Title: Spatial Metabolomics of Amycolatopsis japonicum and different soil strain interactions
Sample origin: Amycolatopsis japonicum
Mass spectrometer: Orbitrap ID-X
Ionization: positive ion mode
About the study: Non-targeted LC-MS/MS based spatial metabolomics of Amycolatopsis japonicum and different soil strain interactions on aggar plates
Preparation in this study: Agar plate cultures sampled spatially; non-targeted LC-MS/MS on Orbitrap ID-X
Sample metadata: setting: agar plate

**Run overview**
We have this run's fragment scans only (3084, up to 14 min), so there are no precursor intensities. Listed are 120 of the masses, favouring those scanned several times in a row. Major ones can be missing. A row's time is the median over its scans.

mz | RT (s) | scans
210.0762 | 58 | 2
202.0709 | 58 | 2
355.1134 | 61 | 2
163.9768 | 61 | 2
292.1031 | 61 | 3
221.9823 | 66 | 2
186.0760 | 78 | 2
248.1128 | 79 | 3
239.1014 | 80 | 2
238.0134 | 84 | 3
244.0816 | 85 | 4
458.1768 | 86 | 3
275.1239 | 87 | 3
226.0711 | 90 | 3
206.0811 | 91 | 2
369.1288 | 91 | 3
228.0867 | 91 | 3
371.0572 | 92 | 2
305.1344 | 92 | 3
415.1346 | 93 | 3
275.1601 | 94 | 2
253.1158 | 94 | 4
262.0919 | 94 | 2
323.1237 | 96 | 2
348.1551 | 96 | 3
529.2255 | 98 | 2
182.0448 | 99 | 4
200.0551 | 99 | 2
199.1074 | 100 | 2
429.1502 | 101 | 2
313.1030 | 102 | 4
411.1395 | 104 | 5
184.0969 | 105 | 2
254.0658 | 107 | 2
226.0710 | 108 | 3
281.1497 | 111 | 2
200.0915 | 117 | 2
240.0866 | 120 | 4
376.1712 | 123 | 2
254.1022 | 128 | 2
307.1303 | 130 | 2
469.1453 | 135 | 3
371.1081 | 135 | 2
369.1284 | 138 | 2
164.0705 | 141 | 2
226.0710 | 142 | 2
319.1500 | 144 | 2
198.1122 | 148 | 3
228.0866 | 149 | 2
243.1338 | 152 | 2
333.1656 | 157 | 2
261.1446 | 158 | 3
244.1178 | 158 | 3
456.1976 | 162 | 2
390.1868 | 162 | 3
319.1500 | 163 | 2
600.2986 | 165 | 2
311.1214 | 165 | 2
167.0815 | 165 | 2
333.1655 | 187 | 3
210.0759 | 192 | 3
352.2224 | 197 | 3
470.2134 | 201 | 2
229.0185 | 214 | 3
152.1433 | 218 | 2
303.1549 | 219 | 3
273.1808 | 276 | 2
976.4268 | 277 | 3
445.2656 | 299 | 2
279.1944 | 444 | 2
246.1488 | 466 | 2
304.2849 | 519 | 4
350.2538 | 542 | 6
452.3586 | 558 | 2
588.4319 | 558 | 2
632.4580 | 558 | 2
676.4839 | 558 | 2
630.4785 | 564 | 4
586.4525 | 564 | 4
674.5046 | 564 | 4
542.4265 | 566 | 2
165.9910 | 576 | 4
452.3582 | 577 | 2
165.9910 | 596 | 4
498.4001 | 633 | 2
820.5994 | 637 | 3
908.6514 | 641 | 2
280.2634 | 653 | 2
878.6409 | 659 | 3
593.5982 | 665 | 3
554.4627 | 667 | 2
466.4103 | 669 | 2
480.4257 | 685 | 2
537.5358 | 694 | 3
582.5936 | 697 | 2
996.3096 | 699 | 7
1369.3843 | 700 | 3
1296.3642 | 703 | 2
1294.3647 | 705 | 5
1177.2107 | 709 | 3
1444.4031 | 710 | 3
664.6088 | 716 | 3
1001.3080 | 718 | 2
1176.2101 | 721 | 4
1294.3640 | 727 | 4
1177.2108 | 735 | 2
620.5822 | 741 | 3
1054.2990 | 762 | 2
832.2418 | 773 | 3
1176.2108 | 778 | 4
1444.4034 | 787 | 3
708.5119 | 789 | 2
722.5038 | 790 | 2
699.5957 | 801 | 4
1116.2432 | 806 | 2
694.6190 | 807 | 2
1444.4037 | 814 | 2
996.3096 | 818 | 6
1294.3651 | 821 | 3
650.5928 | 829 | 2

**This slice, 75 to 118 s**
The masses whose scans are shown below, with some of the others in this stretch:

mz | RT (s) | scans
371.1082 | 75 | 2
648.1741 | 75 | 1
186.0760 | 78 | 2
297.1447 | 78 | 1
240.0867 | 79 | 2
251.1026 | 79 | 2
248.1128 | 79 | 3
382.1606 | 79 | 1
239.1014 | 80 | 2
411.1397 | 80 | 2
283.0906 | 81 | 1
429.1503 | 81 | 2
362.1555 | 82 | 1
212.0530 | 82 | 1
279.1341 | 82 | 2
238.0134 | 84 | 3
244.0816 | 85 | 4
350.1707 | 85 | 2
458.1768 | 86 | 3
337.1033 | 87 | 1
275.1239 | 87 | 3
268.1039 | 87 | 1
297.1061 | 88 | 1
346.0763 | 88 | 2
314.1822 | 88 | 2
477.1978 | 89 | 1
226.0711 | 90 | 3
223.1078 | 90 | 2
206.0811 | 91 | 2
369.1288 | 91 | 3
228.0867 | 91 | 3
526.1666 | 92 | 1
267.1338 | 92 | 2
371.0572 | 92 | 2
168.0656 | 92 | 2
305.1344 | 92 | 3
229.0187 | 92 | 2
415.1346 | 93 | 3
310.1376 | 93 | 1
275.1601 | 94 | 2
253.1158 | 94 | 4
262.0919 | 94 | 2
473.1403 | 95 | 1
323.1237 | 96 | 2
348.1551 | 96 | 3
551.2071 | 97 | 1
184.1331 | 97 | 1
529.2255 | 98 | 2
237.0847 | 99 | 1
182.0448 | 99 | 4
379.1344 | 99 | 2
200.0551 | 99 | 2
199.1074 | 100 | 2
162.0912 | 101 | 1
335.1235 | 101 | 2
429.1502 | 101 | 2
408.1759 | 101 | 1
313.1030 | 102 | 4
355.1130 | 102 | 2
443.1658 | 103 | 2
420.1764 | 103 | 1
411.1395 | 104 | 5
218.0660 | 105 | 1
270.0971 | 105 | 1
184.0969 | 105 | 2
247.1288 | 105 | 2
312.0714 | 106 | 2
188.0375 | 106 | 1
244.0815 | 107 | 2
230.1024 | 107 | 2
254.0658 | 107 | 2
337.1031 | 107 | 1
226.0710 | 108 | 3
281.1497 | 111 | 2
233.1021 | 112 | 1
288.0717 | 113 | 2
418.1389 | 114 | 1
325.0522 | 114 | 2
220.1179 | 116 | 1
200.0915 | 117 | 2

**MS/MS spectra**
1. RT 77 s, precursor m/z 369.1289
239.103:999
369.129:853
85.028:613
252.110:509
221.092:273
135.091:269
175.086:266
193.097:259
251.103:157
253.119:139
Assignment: Ion formula probably C16H21N2O8+. (p = 0.68).
Annotated peaks: m/z 85.028 C4H5O2+; m/z 135.091 C8H11N2+; m/z 175.086 C10H11N2O+; m/z 193.097 C10H13N2O2+; m/z 221.092 C11H13N2O3+; m/z 239.103 C11H15N2O4+; m/z 251.103 C12H15N2O4+; m/z 252.110 C12H16N2O4+•; m/z 369.129 C16H21N2O8+ precursor
Chance of each structure for C16H20N2O8 [M+H]+: 3-hydroxycotinine glucuronide, CN1C(=O)C(OC2OC(C(=O)O)C(O)C(O)C2O)CC1c1cccnc1: 0.37; COC(=O)C=CC(=O)OCC1OC(N2C=CCC(C(N)=O)=C2)C(O)C1O: 0.08; none of these: 0.55

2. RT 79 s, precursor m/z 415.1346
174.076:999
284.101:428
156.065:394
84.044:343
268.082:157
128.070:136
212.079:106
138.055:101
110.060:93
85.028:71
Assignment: Ion formula probably C17H23N2O10+. (p = 0.51).
Annotated peaks: m/z 84.044 C4H6NO+; m/z 85.028 C4H5O2+; m/z 110.060 C6H8NO+; m/z 128.070 C6H10NO2+; m/z 138.055 C7H8NO2+; m/z 156.065 C7H10NO3+; m/z 174.076 C7H12NO4+; m/z 212.079 C9H12N2O4+•; m/z 268.082 C12H14NO6+; m/z 284.101 C12H16N2O6+•

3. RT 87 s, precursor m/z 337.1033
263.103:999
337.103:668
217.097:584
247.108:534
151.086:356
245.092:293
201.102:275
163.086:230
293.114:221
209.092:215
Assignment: Ion formula probably C15H17N2O7+. (p = 0.79).
Annotated peaks: m/z 151.086 C8H11N2O+; m/z 163.086 C9H11N2O+; m/z 201.102 C12H13N2O+; m/z 209.092 C10H13N2O3+; m/z 217.097 C12H13N2O2+; m/z 245.092 C13H13N2O3+ (loss of C2H4O4); m/z 247.108 C13H15N2O3+ (loss of C2H2O4); m/z 263.103 C13H15N2O4+ (loss of C2H2O3); m/z 337.103 C15H17N2O7+ precursor

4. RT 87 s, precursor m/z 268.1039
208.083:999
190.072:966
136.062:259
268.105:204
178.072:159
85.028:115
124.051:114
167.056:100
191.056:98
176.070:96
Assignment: C10H14N5O4+; most likely C10H13N5O4 as [M+H]+. No structure assigned. (p = 0.97).
Annotated peaks: m/z 85.028 C4H5O2+; m/z 124.051 C5H6N3O+; m/z 136.062 C5H6N5+; m/z 167.056 C6H7N4O2+; m/z 178.072 C7H8N5O+ (loss of C3H6O3); m/z 190.072 C8H8N5O+ (loss of C2H6O3); m/z 191.056 C8H7N4O2+ (loss of C2H7NO2); m/z 208.083 C8H10N5O2+ (loss of C2H4O2); m/z 268.105 C10H14N5O4+ precursor

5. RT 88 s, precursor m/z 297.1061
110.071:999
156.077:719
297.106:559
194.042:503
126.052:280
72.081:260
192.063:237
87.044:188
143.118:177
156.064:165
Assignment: C11H18N2NaO6+; most likely C11H18N2O6 as [M+Na]+. No structure assigned. Another ion of the same compound would help confirm this. (p = 0.92).
Annotated peaks: m/z 72.081 C4H10N+; m/z 87.044 C4H7O2+; m/z 126.052 C4H9NNaO2+; m/z 143.118 C7H15N2O+; m/z 156.064 C7H10NO3+; m/z 192.063 C8H11NNaO3+; m/z 194.042 C7H9NNaO4+; m/z 297.106 C11H18N2NaO6+ precursor

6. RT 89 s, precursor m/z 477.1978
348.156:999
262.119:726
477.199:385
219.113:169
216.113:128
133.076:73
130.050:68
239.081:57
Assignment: Ion formula probably C22H29N4O8+. (p = 0.52).
Annotated peaks: m/z 130.050 C5H8NO3+; m/z 133.076 C8H9N2+; m/z 216.113 C12H14N3O+; m/z 219.113 C12H15N2O2+; m/z 239.081 C14H11N2O2+; m/z 262.119 C13H16N3O3+; m/z 348.156 C17H22N3O5+; m/z 477.199 C22H29N4O8+ precursor

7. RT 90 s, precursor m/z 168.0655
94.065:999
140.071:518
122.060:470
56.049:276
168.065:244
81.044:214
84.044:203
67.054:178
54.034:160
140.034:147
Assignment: Composition C8H10NO3+; not identified further. (p = 1.00).
Annotated peaks: m/z 54.034 C3H4N+; m/z 56.049 C3H6N+; m/z 67.054 C5H7+; m/z 84.044 C4H6NO+ (loss of C4H4O2); m/z 94.065 C6H8N+ (loss of C2H2O3); m/z 122.060 C7H8NO+ (loss of CH2O2); m/z 140.034 C6H6NO3+ (loss of C2H4); m/z 140.071 C7H10NO2+ (loss of CO); m/z 168.065 C8H10NO3+ precursor

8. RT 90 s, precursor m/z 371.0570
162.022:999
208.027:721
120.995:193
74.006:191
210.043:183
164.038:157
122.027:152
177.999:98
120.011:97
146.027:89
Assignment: Level 3: related to the [M+H]+ ion of N,N'-Diacetyl-L-cystine, CC(=O)NC(CSSCC(NC(C)=O)C(=O)O)C(=O)O, with +CH2O2 (+46.0055 Da). Formula C11H18N2O8S2, [M+H]+. The formula is firmer than the structure.
Annotated peaks: m/z 74.006 C2H4NS+; m/z 120.011 C3H6NO2S+; m/z 120.995 C3H5O3S+; m/z 122.027 C3H8NO2S+; m/z 146.027 C5H8NO2S+; m/z 162.022 C5H8NO3S+; m/z 164.038 C5H10NO3S+; m/z 177.999 C5H8NO2S2+; m/z 208.027 C6H10NO5S+; m/z 210.043 C6H12NO5S+

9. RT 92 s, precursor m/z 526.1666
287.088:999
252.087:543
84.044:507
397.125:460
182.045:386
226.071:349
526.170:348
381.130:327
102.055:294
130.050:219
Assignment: Small ions: 130.050 C5H8NO3+, 102.055 C4H8NO2+, 84.044 C4H6NO+. Commonly read as 84.044 (glutamate or glutamine fragment), though other structures fit.

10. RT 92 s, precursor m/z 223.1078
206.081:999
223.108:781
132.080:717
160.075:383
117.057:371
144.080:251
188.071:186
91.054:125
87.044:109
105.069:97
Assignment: Composition C11H15N2O3+; not identified further. (p = 1.00).
Annotated peaks: m/z 87.044 C4H7O2+; m/z 91.054 C7H7+; m/z 105.069 C8H9+; m/z 117.057 C8H7N+•; m/z 132.080 C9H10N+ (loss of C2H5NO3); m/z 144.080 C10H10N+ (loss of CH5NO3); m/z 160.075 C10H10NO+ (loss of CH5NO2); m/z 188.071 C11H10NO2+ (loss of H2O + NH3); m/z 206.081 C11H12NO3+ (loss of NH3); m/z 223.108 C11H15N2O3+ precursor

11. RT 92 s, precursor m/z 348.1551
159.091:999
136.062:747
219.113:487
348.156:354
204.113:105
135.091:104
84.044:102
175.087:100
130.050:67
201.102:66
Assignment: Ion formula probably C17H22N3O5+. (p = 0.51).
Annotated peaks: m/z 84.044 C4H6NO+; m/z 130.050 C5H8NO3+; m/z 135.091 C8H11N2+; m/z 159.091 C10H11N2+; m/z 175.087 C10H11N2O+; m/z 201.102 C12H13N2O+; m/z 204.113 C11H14N3O+; m/z 219.113 C12H15N2O2+; m/z 348.156 C17H22N3O5+ precursor

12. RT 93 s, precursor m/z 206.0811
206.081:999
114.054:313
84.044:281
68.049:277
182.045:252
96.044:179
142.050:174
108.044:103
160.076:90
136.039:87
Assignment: Composition C11H12NO3+; not identified further. (p = 0.98).
Annotated peaks: m/z 68.049 C4H6N+; m/z 84.044 C4H6NO+; m/z 96.044 C5H6NO+; m/z 108.044 C6H6NO+ (loss of C5H6O2); m/z 114.054 C5H8NO2+ (loss of C6H4O); m/z 136.039 C7H6NO2+ (loss of C4H6O); m/z 142.050 C6H8NO3+ (loss of C5H4); m/z 160.076 C10H10NO+ (loss of CH2O2); m/z 206.081 C11H12NO3+ precursor

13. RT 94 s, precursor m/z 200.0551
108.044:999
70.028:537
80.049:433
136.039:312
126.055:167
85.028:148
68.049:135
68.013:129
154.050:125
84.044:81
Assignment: Composition C8H10NO5+; not identified further. (p = 1.00).
Annotated peaks: m/z 68.013 C3H2NO+; m/z 68.049 C4H6N+; m/z 70.028 C3H4NO+; m/z 80.049 C5H6N+; m/z 84.044 C4H6NO+; m/z 85.028 C4H5O2+; m/z 108.044 C6H6NO+ (loss of C2H4O4); m/z 126.055 C6H8NO2+ (loss of C2H2O3); m/z 136.039 C7H6NO2+ (loss of CH2O2 + H2O); m/z 154.050 C7H8NO3+ (loss of CH2O2)

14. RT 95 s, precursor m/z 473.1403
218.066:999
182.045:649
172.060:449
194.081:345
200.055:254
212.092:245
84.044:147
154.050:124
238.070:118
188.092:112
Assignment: Candidate ion formulas, none certain: C19H25N2O12+ 0.84. If right, neutral C19H24N2O12, [M+H]+. Under C19H25N2O12+: peaks explained: 238.070 C11H12NO5+, 218.066 C8H12NO6+, 212.092 C10H14NO4+, 200.055 C8H10NO5+, 194.081 C10H12NO3+, 188.092 C8H14NO4+, 182.045 C8H8NO4+, 172.060 C7H10NO4+, 154.050 C7H8NO3+, 84.044 C4H6NO+.

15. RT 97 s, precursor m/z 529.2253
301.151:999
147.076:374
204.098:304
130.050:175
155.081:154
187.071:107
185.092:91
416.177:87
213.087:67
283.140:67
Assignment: C21H33N6O10+; most likely C21H32N6O10 as [M+H]+. No structure assigned. (p = 0.98).
Annotated peaks: m/z 130.050 C5H8NO3+; m/z 147.076 C5H11N2O3+; m/z 155.081 C7H11N2O2+; m/z 185.092 C8H13N2O3+; m/z 187.071 C7H11N2O4+; m/z 204.098 C7H14N3O4+; m/z 213.087 C9H13N2O4+; m/z 283.140 C12H19N4O4+; m/z 301.151 C12H21N4O5+; m/z 416.177 C16H26N5O8+
Chance of each structure for C21H32N6O10 [M+H]+: CC(=O)NC(C)C(=O)NC(CC(=O)O)C(=O)N1CCCC1C(=O)NCC(=O)NC(CCC(N)=O)C(=O)O (in silico): 0.22; none of these: 0.78

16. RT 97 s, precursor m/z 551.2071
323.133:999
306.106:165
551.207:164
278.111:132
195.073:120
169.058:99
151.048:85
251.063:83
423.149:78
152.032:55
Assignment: Comes out with scan 15, and the two masses fit one molecule, C21H32N6O10, as [M+H]+ there and [M+Na]+ here. The ion is then C21H32N6NaO10+.
Annotated peaks: m/z 151.048 C5H8N2NaO2+; m/z 152.032 C5H7NNaO3+; m/z 169.058 C5H10N2NaO3+; m/z 195.073 C7H12N2NaO3+; m/z 251.063 C9H12N2NaO5+; m/z 278.111 C11H17N3NaO4+; m/z 306.106 C12H17N3NaO5+; m/z 423.149 C16H24N4NaO8+; m/z 551.207 C21H32N6NaO10+ precursor

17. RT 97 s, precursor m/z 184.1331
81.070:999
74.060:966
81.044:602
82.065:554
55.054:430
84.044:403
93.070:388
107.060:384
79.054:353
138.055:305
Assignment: C10H18NO2+; most likely C10H17NO2 as [M+H]+. No structure assigned. (p = 0.84).
Annotated peaks: m/z 55.054 C4H7+; m/z 74.060 C3H8NO+; m/z 79.054 C6H7+; m/z 81.070 C6H9+; m/z 82.065 C5H8N+; m/z 84.044 C4H6NO+; m/z 93.070 C7H9+ (loss of C3H9NO2)

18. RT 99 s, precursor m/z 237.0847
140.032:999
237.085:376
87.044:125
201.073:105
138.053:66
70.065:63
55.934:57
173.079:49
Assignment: C9H14N2NaO4+; most likely C9H14N2O4 as [M+Na]+. No structure assigned. (p = 0.94).
Annotated peaks: m/z 70.065 C4H8N+; m/z 87.044 C4H7O2+; m/z 140.032 C4H7NNaO3+ (loss of C5H7NO); m/z 237.085 C9H14N2NaO4+ precursor
Chance of each structure for C9H14N2O4 [M+Na]+: 1-(2-acetamidoacetyl)pyrrolidine-2-carboxylic acid, CC(=O)NCC(=O)N1CCCC1C(=O)O: 0.10; CC(NC=O)C(=O)N1CCCC1C(=O)O (in silico): 0.04; none of these: 0.86

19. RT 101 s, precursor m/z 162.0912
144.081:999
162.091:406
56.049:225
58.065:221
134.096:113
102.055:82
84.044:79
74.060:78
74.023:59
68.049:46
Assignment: C10H12NO+; most likely C10H11NO as [M+H]+. No structure assigned. (p = 0.87).
Annotated peaks: m/z 56.049 C3H6N+; m/z 58.065 C3H8N+; m/z 68.049 C4H6N+ (loss of C6H6O); m/z 74.060 C3H8NO+ (loss of C7H4); m/z 84.044 C4H6NO+ (loss of C6H6); m/z 134.096 C9H12N+ (loss of CO); m/z 144.081 C10H10N+ (loss of H2O); m/z 162.091 C10H12NO+ precursor
Chance of each structure for C10H11NO [M+H]+: N-(2-prop-1-en-2-ylphenyl)formamide, C=C(C)c1ccccc1NC=O: 0.05; N-[2-[(Z)-prop-1-enyl]phenyl]formamide, CC=Cc1ccccc1NC=O: 0.05; 1,2,3,4-tetrahydroquinoline-8-carbaldehyde, O=Cc1cccc2c1NCCC2: 0.03; none of these: 0.87

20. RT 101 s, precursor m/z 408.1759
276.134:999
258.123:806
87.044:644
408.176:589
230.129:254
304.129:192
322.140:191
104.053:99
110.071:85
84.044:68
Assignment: Candidate ion formulas, none certain: C19H26N3O7+ 0.41. Precursor loses C5H8O4 to 276.134. Small ions: 110.071 C5H8N3+, 87.044 C4H7O2+, 84.044 C4H6NO+.

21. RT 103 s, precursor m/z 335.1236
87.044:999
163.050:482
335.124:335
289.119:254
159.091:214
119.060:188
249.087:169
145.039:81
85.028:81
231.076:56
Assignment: Ion formula probably C16H19N2O6+. (p = 0.67).
Annotated peaks: m/z 85.028 C4H5O2+; m/z 87.044 C4H7O2+; m/z 119.060 C7H7N2+; m/z 145.039 C8H5N2O+; m/z 159.091 C10H11N2+; m/z 163.050 C8H7N2O2+; m/z 231.076 C12H11N2O3+; m/z 249.087 C12H13N2O4+ (loss of C4H6O2); m/z 289.119 C15H17N2O4+ (loss of CH2O2); m/z 335.124 C16H19N2O6+ precursor

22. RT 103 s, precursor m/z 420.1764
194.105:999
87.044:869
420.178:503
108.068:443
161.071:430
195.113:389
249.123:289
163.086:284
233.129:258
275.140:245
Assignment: Small ions: 87.044 C4H7O2+.

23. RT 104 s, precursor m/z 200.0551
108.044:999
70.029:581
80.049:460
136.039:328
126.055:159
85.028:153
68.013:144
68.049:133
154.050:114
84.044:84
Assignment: C8H10NO5+; most likely C8H9NO5 as [M+H]+. No structure assigned. (p = 0.96).
Annotated peaks: m/z 68.013 C3H2NO+; m/z 68.049 C4H6N+; m/z 70.029 C3H4NO+; m/z 80.049 C5H6N+; m/z 84.044 C4H6NO+; m/z 85.028 C4H5O2+; m/z 108.044 C6H6NO+ (loss of C2H4O4); m/z 126.055 C6H8NO2+ (loss of C2H2O3); m/z 136.039 C7H6NO2+ (loss of CH2O2 + H2O); m/z 154.050 C7H8NO3+ (loss of CH2O2)
Chance of each structure for C8H9NO5 [M+H]+: Clavulanic acid, O=C(O)C1C(=CCO)OC2CC(=O)N21: 0.36; 2-[6-(carboxymethyl)-2H-1,4-oxazin-3-yl]acetic acid, O=C(O)CC1=CN=C(CC(=O)O)CO1: 0.14; 2-(prop-2-ynoylamino)pentanedioic acid, C#CC(=O)NC(CCC(=O)O)C(=O)O: 0.09; O=CC=C1NC(CCC(=O)O)C(=O)O1: 0.07; none of these: 0.34

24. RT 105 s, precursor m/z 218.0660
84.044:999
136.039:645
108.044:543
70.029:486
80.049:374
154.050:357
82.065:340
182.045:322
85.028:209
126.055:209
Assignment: C8H12NO6+; most likely C8H11NO6 as [M+H]+. No structure assigned. (p = 0.97). Class: Carboxylic acids and derivatives.
Annotated peaks: m/z 70.029 C3H4NO+; m/z 80.049 C5H6N+; m/z 82.065 C5H8N+; m/z 84.044 C4H6NO+; m/z 85.028 C4H5O2+; m/z 108.044 C6H6NO+; m/z 126.055 C6H8NO2+ (loss of C2H4O4); m/z 136.039 C7H6NO2+; m/z 154.050 C7H8NO3+ (loss of CH2O2 + H2O); m/z 182.045 C8H8NO4+ (loss of 2 H2O)
Chance of each structure for C8H11NO6 [M+H]+: O=C(O)C=CNC(CCC(=O)O)C(=O)O (in silico): 0.12; none of these: 0.88

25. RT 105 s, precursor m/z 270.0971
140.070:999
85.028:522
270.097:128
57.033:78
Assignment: Composition C12H16NO6+; not identified further. (p = 1.00). Class: Carboxylic acids and derivatives.
Annotated peaks: m/z 57.033 C3H5O+; m/z 85.028 C4H5O2+; m/z 140.070 C7H10NO2+; m/z 270.097 C12H16NO6+ precursor

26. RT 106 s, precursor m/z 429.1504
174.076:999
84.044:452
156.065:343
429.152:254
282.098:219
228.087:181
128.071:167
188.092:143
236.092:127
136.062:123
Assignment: Small ions: 174.076 C7H12NO4+, 156.065 C7H10NO3+, 136.062 C5H6N5+, 128.071 C6H10NO2+, 84.044 C4H6NO+. Commonly read as 84.044 (glutamate or glutamine fragment), though other structures fit.

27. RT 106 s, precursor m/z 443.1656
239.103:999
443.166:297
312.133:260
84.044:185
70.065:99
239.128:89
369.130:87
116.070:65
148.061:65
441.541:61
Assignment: Small ions: 116.070 C5H10NO2+, 84.044 C4H6NO+, 70.065 C4H8N+. Commonly read as 84.044 (glutamate or glutamine fragment), though other structures fit.

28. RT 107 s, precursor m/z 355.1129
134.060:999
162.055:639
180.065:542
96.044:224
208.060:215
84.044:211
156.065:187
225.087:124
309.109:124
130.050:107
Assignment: Ion formula probably C15H19N2O8+. (p = 0.63).
Annotated peaks: m/z 84.044 C4H6NO+; m/z 96.044 C5H6NO+; m/z 130.050 C5H8NO3+; m/z 134.060 C8H8NO+; m/z 156.065 C7H10NO3+; m/z 162.055 C9H8NO2+; m/z 180.065 C9H10NO3+; m/z 208.060 C10H10NO4+; m/z 225.087 C10H13N2O4+

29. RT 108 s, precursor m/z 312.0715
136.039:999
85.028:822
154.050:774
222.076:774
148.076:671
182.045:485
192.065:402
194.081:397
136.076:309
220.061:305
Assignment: Composition C13H14NO8+; not identified further. (p = 0.99).
Annotated peaks: m/z 85.028 C4H5O2+; m/z 136.039 C7H6NO2+; m/z 136.076 C8H10NO+; m/z 148.076 C9H10NO+; m/z 154.050 C7H8NO3+; m/z 182.045 C8H8NO4+; m/z 192.065 C10H10NO3+; m/z 194.081 C10H12NO3+; m/z 220.061 C11H10NO4+ (loss of C2H4O4); m/z 222.076 C11H12NO4+ (loss of C2H2O4)

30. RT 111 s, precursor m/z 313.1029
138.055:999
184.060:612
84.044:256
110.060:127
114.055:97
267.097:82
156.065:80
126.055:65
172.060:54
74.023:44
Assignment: Composition C13H17N2O7+; not identified further. (p = 0.99).
Annotated peaks: m/z 74.023 C2H4NO2+; m/z 84.044 C4H6NO+; m/z 110.060 C6H8NO+; m/z 114.055 C5H8NO2+; m/z 126.055 C6H8NO2+; m/z 138.055 C7H8NO2+; m/z 156.065 C7H10NO3+; m/z 172.060 C7H10NO4+; m/z 184.060 C8H10NO4+; m/z 267.097 C12H15N2O5+ (loss of CH2O2)

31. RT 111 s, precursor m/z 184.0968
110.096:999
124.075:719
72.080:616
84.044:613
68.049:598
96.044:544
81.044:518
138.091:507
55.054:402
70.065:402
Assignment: Composition C9H14NO3+; not identified further. (p = 0.98).
Annotated peaks: m/z 55.054 C4H7+; m/z 68.049 C4H6N+; m/z 70.065 C4H8N+; m/z 72.080 C4H10N+; m/z 84.044 C4H6NO+; m/z 96.044 C5H6NO+ (loss of C4H8O2); m/z 110.096 C7H12N+ (loss of C2H2O3); m/z 124.075 C7H10NO+ (loss of C2H4O2); m/z 138.091 C8H12NO+ (loss of CH2O2)

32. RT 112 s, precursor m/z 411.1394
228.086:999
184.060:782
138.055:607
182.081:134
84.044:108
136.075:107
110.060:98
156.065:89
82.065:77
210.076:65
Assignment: Candidate ion formulas, none certain: C18H23N2O9+ 0.89. If right, neutral C18H22N2O9, [M+H]+. Under C18H23N2O9+: fragments: 228.086 C10H14NO5+, 210.076 C10H12NO4+, 184.060 C8H10NO4+, 182.081 C9H12NO3+, 156.065 C7H10NO3+, 138.055 C7H8NO2+, 136.075 C8H10NO+, 110.060 C6H8NO+, 84.044 C4H6NO+, 82.065 C5H8N+.

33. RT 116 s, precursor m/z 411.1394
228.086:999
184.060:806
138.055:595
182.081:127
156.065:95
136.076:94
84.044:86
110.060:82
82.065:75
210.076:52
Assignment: Candidate ion formulas, none certain: C18H23N2O9+ 0.73. If right, neutral C18H22N2O9, [M+H]+. Under C18H23N2O9+: peaks explained: 228.086 C10H14NO5+, 210.076 C10H12NO4+, 184.060 C8H10NO4+, 182.081 C9H12NO3+, 156.065 C7H10NO3+, 138.055 C7H8NO2+, 136.076 C8H10NO+, 110.060 C6H8NO+, 84.044 C4H6NO+, 82.065 C5H8N+.

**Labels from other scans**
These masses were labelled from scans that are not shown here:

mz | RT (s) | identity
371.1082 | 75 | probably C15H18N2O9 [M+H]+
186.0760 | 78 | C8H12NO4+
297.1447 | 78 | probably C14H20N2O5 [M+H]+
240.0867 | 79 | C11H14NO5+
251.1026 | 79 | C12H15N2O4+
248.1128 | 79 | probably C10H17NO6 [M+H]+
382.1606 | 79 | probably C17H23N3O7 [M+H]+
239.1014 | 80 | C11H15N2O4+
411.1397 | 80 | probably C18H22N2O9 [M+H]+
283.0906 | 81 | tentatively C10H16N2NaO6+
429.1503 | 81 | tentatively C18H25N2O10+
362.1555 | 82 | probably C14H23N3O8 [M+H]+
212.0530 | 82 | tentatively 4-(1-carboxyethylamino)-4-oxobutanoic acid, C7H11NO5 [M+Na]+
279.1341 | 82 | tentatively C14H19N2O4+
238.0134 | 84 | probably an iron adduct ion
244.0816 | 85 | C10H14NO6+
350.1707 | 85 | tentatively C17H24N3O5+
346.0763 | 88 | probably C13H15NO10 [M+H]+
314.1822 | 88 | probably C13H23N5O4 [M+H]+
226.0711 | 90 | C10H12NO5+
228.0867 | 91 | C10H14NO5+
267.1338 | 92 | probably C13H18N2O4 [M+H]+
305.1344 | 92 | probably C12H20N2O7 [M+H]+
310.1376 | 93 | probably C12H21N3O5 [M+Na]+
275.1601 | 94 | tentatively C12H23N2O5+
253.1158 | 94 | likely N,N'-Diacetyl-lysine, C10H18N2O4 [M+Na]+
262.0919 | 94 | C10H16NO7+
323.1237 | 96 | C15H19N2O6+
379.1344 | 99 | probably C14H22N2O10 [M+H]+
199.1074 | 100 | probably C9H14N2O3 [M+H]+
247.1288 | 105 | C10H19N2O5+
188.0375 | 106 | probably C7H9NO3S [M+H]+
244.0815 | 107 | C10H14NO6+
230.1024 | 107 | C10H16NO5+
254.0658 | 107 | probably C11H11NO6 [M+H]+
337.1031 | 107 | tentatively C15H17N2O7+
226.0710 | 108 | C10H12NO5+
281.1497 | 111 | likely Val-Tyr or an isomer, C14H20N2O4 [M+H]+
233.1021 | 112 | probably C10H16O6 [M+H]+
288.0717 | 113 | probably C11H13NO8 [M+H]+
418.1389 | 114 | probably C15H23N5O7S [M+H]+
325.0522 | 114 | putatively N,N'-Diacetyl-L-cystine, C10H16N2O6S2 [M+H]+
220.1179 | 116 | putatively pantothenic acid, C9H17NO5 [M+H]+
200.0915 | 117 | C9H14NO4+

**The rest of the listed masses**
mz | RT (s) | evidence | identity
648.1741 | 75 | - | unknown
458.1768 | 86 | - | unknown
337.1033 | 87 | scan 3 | tentatively C15H17N2O7+
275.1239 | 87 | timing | probably [M+H]+ of the molecule that gives 297.1061 (C11H18N2O6)
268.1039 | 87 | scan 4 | probably C10H13N5O4 [M+H]+
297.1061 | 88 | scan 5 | probably C11H18N2O6 [M+Na]+
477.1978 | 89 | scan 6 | tentatively C22H29N4O8+
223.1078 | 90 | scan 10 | C11H15N2O3+
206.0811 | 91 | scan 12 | C11H12NO3+
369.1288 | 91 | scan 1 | tentatively C16H21N2O8+
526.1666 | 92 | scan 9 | unknown
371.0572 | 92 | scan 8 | probably C11H18N2O8S2 [M+H]+
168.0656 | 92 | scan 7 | C8H10NO3+
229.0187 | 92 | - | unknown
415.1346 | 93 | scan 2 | tentatively C17H23N2O10+
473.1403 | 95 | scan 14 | unknown
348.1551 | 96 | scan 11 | tentatively C17H22N3O5+
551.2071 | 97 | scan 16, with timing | probably [M+Na]+ of the molecule that gives 529.2255 (C21H32N6O10)
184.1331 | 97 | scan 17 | probably C10H17NO2 [M+H]+
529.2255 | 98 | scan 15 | probably C21H32N6O10 [M+H]+
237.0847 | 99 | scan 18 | probably C9H14N2O4 [M+Na]+
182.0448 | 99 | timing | probably [M+H-H2O]+ of the molecule that gives 200.0551 (C8H9NO5)
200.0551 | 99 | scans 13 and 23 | probably C8H9NO5 [M+H]+
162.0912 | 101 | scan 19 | probably C10H11NO [M+H]+
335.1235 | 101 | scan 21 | tentatively C16H19N2O6+
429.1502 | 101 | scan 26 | unknown
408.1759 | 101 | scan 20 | unknown
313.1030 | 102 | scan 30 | C13H17N2O7+
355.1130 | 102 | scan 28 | tentatively C15H19N2O8+
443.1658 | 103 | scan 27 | unknown
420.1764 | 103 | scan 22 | unknown
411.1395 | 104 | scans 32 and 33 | unknown
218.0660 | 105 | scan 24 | probably C8H11NO6 [M+H]+
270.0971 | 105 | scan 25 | C12H16NO6+
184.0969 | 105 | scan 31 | C9H14NO3+
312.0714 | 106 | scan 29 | C13H14NO8+

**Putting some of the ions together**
- At 88 s, 2 masses probably come from one molecule, C11H18N2O6: 297.1061 [M+Na]+ and 275.1239 [M+H]+.
- At 98 s, 2 masses probably come from one molecule, C21H32N6O10: 529.2255 [M+H]+ and 551.2071 [M+Na]+.
- At 99 s, 2 masses probably come from one molecule, C8H9NO5: 200.0551 [M+H]+ and 182.0448 [M+H-H2O]+.